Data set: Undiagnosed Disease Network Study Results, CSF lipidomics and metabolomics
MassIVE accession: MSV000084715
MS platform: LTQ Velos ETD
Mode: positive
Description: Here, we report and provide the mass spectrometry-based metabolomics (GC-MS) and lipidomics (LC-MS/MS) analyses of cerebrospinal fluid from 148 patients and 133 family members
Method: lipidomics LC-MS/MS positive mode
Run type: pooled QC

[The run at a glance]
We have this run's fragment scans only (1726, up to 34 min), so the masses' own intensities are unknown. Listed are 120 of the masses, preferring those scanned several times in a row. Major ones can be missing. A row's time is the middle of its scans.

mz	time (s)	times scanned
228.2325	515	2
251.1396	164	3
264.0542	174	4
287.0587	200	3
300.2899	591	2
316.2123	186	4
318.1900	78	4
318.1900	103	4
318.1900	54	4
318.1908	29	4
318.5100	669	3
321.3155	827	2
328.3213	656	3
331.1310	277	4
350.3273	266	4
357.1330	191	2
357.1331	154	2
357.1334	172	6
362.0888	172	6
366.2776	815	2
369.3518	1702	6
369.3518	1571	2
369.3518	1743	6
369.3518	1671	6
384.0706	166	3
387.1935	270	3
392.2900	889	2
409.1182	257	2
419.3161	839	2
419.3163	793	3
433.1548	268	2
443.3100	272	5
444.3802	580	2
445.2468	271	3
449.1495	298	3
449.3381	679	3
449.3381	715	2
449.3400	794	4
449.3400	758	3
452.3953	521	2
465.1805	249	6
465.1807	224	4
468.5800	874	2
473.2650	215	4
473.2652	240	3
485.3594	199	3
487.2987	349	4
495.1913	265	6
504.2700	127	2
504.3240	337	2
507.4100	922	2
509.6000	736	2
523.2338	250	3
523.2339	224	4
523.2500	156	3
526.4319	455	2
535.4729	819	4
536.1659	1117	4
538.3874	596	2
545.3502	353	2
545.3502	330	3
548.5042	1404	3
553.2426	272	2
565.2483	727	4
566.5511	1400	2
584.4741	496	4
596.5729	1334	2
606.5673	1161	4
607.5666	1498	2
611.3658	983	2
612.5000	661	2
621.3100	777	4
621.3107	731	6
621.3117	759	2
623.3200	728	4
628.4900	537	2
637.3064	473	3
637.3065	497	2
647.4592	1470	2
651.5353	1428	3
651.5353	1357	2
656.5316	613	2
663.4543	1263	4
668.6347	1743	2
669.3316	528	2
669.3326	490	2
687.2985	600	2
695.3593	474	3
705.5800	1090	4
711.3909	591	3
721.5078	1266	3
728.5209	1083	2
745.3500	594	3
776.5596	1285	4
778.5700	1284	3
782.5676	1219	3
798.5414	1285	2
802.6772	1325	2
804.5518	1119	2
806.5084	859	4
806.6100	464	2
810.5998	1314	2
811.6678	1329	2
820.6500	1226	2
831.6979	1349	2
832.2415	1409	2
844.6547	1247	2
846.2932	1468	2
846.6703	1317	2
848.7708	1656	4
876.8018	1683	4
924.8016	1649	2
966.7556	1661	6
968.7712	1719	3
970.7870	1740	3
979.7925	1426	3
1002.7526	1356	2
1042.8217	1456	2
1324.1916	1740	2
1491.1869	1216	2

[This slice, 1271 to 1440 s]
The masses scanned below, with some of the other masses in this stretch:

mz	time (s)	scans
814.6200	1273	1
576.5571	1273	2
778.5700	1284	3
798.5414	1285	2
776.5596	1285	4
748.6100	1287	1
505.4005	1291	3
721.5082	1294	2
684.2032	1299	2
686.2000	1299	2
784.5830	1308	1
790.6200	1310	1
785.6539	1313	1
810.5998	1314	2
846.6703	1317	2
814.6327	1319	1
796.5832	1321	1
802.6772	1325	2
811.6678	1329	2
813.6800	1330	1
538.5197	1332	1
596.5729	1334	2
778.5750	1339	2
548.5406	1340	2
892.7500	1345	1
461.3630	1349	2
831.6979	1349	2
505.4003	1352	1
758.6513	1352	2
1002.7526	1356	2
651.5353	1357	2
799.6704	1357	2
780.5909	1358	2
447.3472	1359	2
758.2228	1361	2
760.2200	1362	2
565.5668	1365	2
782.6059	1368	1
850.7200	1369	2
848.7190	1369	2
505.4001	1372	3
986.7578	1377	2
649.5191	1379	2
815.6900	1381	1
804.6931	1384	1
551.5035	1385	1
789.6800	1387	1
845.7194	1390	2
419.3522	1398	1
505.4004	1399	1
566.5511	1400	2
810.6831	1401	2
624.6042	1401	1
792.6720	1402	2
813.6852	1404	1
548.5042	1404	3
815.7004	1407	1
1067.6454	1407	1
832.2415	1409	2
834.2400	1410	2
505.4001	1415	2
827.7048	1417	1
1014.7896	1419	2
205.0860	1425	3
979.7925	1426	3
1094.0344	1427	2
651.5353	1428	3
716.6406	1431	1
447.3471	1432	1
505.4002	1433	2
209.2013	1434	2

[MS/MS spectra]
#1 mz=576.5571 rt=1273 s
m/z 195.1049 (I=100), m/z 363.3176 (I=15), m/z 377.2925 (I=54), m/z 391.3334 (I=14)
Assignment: Ion formula probably C34H74NO5+. This scan alone may not settle the call.

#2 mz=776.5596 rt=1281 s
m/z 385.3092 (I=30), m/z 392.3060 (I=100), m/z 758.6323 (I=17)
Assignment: Ion formula probably C45H79NO7P+. This scan alone may not settle the call. (p = 0.86)

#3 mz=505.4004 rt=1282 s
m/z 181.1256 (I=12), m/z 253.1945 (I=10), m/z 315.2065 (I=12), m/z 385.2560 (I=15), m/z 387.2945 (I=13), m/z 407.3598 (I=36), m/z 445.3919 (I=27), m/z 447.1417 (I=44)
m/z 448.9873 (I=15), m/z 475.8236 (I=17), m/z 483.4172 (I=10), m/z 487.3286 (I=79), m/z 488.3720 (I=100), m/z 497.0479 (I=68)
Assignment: Ion formula probably C30H53N2O4+.

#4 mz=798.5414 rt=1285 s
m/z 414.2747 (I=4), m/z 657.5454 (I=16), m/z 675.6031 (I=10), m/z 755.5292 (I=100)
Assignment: Ion formula C45H78NNaO7P+; adduct and structure open. This scan alone may not settle the call.

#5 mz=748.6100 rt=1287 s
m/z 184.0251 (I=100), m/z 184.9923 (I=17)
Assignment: Ion formula probably C45H82NO7+. (p = 0.63).
Peak assignments:
- 184.0251 = C7H6NO5+

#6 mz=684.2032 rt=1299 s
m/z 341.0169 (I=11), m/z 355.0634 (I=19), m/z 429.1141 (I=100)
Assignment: Reads as siloxane background ion. This scan alone may not settle the call. (p = 0.93)

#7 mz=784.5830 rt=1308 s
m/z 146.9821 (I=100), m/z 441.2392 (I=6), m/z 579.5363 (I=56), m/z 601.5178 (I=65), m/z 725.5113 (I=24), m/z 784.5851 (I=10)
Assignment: Ion formula probably C42H84NNaO8P+. (p = 0.63).
Peak assignments:
- 146.9821 = C2H5NaO4P+
- 441.2392 = C21H39NaO6P+
- 579.5363 = C37H71O4+
- 601.5178 = C37H70NaO4+
- 725.5113 = C39H75NaO8P+
- 784.5851 = C42H84NNaO8P+ (precursor)

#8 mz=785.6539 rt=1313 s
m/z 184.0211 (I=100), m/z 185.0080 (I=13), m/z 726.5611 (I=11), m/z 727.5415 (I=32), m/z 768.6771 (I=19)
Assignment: Ion formula probably C45H90N2O6P+. Much of the strong signal is not assigned to this ion.

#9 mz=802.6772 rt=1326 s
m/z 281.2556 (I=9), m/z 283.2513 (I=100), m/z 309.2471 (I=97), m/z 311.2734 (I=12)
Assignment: Ion formula probably C46H92NO9+. This scan alone may not settle the call. (p = 0.69).
Peak assignments:
- 311.2734 = C23H35+

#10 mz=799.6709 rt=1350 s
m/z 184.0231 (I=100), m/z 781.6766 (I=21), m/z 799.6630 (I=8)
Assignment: Ion formula probably C46H92N2O6P+. This scan alone may not settle the call.

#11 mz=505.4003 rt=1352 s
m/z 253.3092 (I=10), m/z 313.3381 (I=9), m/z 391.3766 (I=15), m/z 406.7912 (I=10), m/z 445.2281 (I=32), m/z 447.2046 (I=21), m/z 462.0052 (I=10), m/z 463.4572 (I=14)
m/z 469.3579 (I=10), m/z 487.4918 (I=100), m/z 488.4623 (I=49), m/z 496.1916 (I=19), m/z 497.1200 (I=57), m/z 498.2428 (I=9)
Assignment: Ion formula probably C30H53N2O4+. This scan alone may not settle the call. Much of the strong signal is not assigned to this ion.

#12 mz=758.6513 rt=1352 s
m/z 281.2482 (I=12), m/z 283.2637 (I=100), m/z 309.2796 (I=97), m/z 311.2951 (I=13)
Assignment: Ranked ion formulas (unconfirmed): C44H88NO8+ 0.89. If right, neutral C44H87NO8, [M+H]+. If C44H88NO8+: fragment formulas: 311.2951 C20H39O2+, 309.2796 C20H37O2+, 283.2637 C18H35O2+, 281.2482 C18H33O2+.

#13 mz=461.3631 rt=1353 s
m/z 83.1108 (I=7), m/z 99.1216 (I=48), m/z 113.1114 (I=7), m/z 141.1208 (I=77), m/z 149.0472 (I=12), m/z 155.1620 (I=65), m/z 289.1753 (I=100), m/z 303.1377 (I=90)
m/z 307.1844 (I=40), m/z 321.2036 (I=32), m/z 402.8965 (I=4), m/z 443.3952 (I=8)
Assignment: Ion formula C29H49O4+; adduct and structure open. This scan alone may not settle the call. Much of the strong signal is not assigned to this ion.

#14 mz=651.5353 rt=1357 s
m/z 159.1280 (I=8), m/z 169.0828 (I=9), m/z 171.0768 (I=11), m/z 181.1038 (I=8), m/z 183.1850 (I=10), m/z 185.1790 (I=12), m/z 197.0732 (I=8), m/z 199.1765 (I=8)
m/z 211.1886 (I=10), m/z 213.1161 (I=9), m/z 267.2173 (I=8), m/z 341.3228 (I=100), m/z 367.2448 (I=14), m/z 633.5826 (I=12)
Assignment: Ion formula C43H71O4+; adduct and structure open. This scan alone may not settle the call.

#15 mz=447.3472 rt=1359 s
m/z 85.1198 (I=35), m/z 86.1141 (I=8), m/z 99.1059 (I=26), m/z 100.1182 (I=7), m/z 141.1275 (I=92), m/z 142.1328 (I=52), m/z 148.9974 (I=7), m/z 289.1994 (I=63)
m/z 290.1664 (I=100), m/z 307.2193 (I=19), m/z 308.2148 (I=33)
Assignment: Ion formula probably C28H47O4+. Much of the strong signal is not assigned to this ion.

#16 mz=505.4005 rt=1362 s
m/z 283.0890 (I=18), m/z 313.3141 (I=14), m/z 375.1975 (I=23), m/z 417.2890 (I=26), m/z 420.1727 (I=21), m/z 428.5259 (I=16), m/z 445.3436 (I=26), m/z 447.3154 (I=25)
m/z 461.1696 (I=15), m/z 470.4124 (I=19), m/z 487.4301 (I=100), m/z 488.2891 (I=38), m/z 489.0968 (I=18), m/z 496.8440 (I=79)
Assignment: Ion formula probably C30H53N2O4+. This scan alone may not settle the call.

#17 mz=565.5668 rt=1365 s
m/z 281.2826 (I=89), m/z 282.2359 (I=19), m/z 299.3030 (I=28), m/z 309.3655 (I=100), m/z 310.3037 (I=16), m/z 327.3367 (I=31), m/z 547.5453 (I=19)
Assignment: Ion formula C36H73N2O2+; adduct and structure open. This scan alone may not settle the call.

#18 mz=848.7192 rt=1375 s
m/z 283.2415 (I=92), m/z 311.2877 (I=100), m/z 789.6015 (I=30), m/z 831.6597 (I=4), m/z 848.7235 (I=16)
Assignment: Ion formula C48H98NO10+; adduct and structure open. This scan alone may not settle the call. Much of the strong signal is not assigned to this ion.

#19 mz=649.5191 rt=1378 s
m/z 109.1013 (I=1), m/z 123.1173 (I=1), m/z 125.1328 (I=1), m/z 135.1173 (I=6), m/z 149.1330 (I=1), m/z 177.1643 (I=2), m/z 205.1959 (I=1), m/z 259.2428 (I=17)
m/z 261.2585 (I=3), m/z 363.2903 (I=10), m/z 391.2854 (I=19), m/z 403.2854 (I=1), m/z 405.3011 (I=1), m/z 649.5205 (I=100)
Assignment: Ion formula probably C41H70NaO4+. Another ion of the same compound would help confirm this. (p = 0.72).
Peak assignments:
- 109.1013 = C8H13+
- 123.1173 = C9H15+
- 125.1328 = C9H17+
- 135.1173 = C10H15+
- 149.1330 = C11H17+
- 177.1643 = C13H21+
- 205.1959 = C15H25+
- 259.2428 = C19H31+
- 261.2585 = C19H33+
- 363.2903 = C23H39O3+
- 391.2854 = C24H39O4+
- 403.2854 = C25H39O4+
- 405.3011 = C25H41O4+
- 649.5205 = C41H70NaO4+ (precursor)

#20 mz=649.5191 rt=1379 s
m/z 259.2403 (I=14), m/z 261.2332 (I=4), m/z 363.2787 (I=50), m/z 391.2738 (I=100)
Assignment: Ion formula probably C41H70NaO4+. Another ion of the same compound would help confirm this. Much of the strong signal is not assigned to this ion.

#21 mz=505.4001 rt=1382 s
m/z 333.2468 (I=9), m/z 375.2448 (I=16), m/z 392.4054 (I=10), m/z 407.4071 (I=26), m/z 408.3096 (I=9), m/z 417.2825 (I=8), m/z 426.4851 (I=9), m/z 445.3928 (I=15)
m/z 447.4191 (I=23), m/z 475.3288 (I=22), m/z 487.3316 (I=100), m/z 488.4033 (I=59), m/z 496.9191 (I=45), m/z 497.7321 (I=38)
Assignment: Ion formula probably C30H53N2O4+. This scan alone may not settle the call.

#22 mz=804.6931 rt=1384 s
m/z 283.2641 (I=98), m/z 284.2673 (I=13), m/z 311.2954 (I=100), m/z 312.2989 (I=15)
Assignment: Likely CCCCCCCCCCCCCCCCCC(=O)OCCOCCOCCOCCOCCOCCOC(=O)CCCCCCCCCCCCCCC or a close isomer (C46H90O9, [M+NH4]+). (p = 0.73).
Peak assignments:
- 283.2641 = C18H35O2+
- 311.2954 = C20H39O2+

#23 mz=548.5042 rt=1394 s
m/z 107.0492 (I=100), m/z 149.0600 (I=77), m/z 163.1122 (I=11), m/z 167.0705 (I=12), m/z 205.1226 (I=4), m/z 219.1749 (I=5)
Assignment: Likely Irganox 1076, CCCCCCCCCCCCCCCCCCOC(=O)CCc1cc(C(C)(C)C)c(O)c(C(C)(C)C)c1 or a close isomer (C35H62O3, [M+NH4]+). (p = 0.82). Class: Fatty Acyls.
Peak assignments:
- 107.0492 = C7H7O+
- 149.0600 = C9H9O2+
- 163.1122 = C11H15O+
- 167.0705 = C9H11O3+
- 205.1226 = C13H17O2+
- 219.1749 = C15H23O+

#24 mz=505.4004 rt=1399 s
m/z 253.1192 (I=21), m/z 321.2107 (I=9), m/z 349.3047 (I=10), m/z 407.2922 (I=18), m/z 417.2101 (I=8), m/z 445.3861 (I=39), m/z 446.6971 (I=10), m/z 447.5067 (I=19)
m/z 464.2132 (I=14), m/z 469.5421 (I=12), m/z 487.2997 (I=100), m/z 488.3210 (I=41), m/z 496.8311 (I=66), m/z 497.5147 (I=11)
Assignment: Ion formula probably C30H53N2O4+. This scan alone may not settle the call.

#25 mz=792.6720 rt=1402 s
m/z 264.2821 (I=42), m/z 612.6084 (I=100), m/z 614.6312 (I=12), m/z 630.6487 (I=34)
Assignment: Probably HexCer 42:2;O2, C48H91NO8, as [M+H-H2O]+. This scan alone may not settle the call. (p = 0.76).
Peak assignments:
- 612.6084 = C42H78NO+

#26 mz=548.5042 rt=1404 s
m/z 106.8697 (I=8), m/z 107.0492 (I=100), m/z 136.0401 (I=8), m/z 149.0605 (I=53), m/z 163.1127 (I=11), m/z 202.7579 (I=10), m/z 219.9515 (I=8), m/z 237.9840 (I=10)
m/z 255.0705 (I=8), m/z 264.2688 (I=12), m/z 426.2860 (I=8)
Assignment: Likely Irganox 1076, CCCCCCCCCCCCCCCCCCOC(=O)CCc1cc(C(C)(C)C)c(O)c(C(C)(C)C)c1 or a close isomer (C35H62O3, [M+NH4]+). (p = 0.72).
Peak assignments:
- 107.0492 = C7H7O+
- 149.0605 = C9H9O2+
- 163.1127 = C11H15O+
- 264.2688 = C18H34N+
Chance of each structure for C35H62O3 [M+NH4]+:
- Irganox 1076, CCCCCCCCCCCCCCCCCCOC(=O)CCc1cc(C(C)(C)C)c(O)c(C(C)(C)C)c1 (38%)
- none of these (62%)

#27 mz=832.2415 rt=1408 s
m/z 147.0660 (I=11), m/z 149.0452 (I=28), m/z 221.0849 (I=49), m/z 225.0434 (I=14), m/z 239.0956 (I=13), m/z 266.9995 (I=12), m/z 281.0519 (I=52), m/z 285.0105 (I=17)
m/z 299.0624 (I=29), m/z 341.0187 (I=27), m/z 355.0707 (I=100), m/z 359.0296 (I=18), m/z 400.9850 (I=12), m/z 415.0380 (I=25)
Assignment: Fragments with one fitting formula: 149.0452 C5H9O5+, 147.0660 C6H11O4+.

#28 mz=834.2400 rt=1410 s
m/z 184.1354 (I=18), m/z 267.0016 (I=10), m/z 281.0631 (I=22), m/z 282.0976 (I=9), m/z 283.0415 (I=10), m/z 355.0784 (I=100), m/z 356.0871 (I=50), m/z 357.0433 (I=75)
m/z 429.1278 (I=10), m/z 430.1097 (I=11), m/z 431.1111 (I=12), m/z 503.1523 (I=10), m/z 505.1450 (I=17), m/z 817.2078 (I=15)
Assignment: Reads as siloxane background ion. This scan alone may not settle the call. (p = 0.93)

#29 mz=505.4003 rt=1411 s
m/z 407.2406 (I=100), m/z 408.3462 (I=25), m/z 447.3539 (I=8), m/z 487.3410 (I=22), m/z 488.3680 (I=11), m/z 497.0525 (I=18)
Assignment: Ion formula probably C30H53N2O4+. This scan alone may not settle the call. Much of the strong signal is not assigned to this ion.

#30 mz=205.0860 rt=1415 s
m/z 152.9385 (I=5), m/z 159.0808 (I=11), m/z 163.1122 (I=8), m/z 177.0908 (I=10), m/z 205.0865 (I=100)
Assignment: C12H13O3+; most likely C12H12O3 as [M+H]+. No structure assigned. (p = 0.85).
Peak assignments:
- 159.0808 = C11H11O+
- 177.0908 = C11H13O2+
- 205.0865 = C12H13O3+ (precursor)
Chance of each structure:
- 5-(4-methoxyphenyl)-5-oxopentanoic acid, COc1ccc(C(=O)CCCC(=O)O)cc1 as [M+H-H2O]+ (8%)
- 4-ethyl-4-methylisochromene-1,3-dione, CCC1(C)C(=O)OC(=O)c2ccccc21 as [M+H]+ (4%)
- none of these (88%)

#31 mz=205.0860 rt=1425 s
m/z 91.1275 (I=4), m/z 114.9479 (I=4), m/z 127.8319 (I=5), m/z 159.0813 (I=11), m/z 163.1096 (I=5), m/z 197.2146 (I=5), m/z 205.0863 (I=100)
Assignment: Ion formula C12H13O3+; adduct and structure open.

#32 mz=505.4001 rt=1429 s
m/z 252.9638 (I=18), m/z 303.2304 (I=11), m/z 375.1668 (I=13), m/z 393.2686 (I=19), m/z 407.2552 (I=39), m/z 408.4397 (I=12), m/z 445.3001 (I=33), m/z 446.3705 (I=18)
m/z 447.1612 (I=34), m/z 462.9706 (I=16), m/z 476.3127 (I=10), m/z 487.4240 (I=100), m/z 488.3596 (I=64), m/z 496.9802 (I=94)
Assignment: Ion formula probably C30H53N2O4+. This scan alone may not settle the call.

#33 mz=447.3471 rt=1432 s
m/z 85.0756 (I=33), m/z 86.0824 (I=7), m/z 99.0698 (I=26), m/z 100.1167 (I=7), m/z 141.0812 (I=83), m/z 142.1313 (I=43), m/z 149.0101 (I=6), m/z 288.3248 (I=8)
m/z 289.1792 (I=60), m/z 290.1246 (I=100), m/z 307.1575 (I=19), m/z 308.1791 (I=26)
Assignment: C28H47O4+; most likely C28H46O4 as [M+H]+. No structure assigned. Much of the strong signal is not assigned to this ion.

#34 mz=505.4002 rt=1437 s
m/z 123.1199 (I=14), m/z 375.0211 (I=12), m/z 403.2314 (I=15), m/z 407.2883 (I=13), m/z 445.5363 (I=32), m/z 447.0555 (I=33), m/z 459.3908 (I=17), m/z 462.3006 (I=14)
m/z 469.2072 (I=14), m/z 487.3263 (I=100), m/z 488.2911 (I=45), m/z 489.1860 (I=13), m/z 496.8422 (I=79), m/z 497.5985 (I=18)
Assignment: Ion formula probably C30H53N2O4+. This scan alone may not settle the call.

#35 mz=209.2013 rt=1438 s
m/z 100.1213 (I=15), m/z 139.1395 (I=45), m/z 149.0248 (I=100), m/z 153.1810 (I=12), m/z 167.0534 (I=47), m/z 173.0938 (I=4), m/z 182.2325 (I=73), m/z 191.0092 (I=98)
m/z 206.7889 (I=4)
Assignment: Ion formula C13H25N2+; adduct and structure open. This scan alone may not settle the call. Much of the strong signal is not assigned to this ion.

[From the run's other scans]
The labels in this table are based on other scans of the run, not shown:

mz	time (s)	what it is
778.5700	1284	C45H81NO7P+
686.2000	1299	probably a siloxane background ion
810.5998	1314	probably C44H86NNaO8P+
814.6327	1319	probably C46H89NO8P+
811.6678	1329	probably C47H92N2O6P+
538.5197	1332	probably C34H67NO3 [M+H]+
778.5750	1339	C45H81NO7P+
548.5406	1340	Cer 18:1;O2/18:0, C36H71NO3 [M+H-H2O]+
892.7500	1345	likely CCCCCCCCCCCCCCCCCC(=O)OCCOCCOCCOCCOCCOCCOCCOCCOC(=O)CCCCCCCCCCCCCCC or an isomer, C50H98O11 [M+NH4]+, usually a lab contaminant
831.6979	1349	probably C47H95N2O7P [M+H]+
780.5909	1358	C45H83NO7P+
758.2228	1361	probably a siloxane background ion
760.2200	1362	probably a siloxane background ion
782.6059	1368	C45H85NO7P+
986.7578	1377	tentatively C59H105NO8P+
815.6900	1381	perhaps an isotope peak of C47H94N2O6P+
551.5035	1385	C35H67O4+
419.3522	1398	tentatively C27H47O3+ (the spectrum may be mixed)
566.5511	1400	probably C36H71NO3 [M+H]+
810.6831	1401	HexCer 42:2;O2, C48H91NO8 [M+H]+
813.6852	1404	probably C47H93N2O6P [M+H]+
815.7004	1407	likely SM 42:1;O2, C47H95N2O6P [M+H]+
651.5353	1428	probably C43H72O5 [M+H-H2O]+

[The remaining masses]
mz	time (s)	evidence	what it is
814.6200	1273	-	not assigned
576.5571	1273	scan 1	tentatively C34H74NO5+
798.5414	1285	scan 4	probably C45H78NNaO7P+
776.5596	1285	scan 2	tentatively C45H79NO7P+
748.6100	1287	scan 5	tentatively C45H82NO7+
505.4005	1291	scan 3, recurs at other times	tentatively C30H53N2O4+ (perhaps background, or a peak's tail)
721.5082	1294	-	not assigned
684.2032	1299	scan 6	probably a siloxane background ion
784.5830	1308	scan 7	tentatively C42H84NNaO8P+
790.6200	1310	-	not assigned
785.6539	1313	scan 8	tentatively C45H90N2O6P+ (the spectrum may be mixed)
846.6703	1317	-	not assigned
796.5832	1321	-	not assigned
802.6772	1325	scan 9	tentatively C46H92NO9+
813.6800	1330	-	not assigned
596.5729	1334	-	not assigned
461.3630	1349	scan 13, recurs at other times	probably C29H49O4+ (the spectrum may be mixed) (perhaps background, or a peak's tail)
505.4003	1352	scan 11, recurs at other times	tentatively C30H53N2O4+ (the spectrum may be mixed) (perhaps background, or a peak's tail)
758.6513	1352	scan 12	not assigned
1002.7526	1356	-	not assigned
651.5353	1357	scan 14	probably C43H71O4+
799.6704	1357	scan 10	tentatively C46H92N2O6P+
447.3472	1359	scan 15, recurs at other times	tentatively C28H47O4+ (the spectrum may be mixed) (perhaps background, or a peak's tail)
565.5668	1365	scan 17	probably C36H73N2O2+
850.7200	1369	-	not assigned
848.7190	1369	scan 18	probably C48H98NO10+ (the spectrum may be mixed)
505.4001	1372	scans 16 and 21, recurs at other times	tentatively C30H53N2O4+ (perhaps background, or a peak's tail)
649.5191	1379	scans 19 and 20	tentatively C41H70NaO4+
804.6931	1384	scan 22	likely CCCCCCCCCCCCCCCCCC(=O)OCCOCCOCCOCCOCCOCCOC(=O)CCCCCCCCCCCCCCC or an isomer, C46H90O9 [M+NH4]+, usually a lab contaminant
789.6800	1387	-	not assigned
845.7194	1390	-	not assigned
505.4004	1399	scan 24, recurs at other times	tentatively C30H53N2O4+ (perhaps background, or a peak's tail)
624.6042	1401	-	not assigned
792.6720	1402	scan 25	likely HexCer 42:2;O2, C48H91NO8 [M+H-H2O]+
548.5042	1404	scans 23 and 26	likely Irganox 1076 or an isomer, C35H62O3 [M+NH4]+, usually a lab contaminant
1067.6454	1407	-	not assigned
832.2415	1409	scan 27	not assigned
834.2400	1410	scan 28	probably a siloxane background ion
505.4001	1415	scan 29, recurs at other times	tentatively C30H53N2O4+ (the spectrum may be mixed) (perhaps background, or a peak's tail)
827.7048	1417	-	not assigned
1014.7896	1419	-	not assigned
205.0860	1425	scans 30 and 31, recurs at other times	probably C12H12O3 [M+H]+ (perhaps background, or a peak's tail)
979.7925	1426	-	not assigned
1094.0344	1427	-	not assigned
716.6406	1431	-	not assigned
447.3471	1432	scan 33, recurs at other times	probably C28H46O4 [M+H]+ (the spectrum may be mixed) (perhaps background, or a peak's tail)
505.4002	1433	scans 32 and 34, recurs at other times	tentatively C30H53N2O4+ (perhaps background, or a peak's tail)
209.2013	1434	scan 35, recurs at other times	probably C13H25N2+ (the spectrum may be mixed) (perhaps background, or a peak's tail)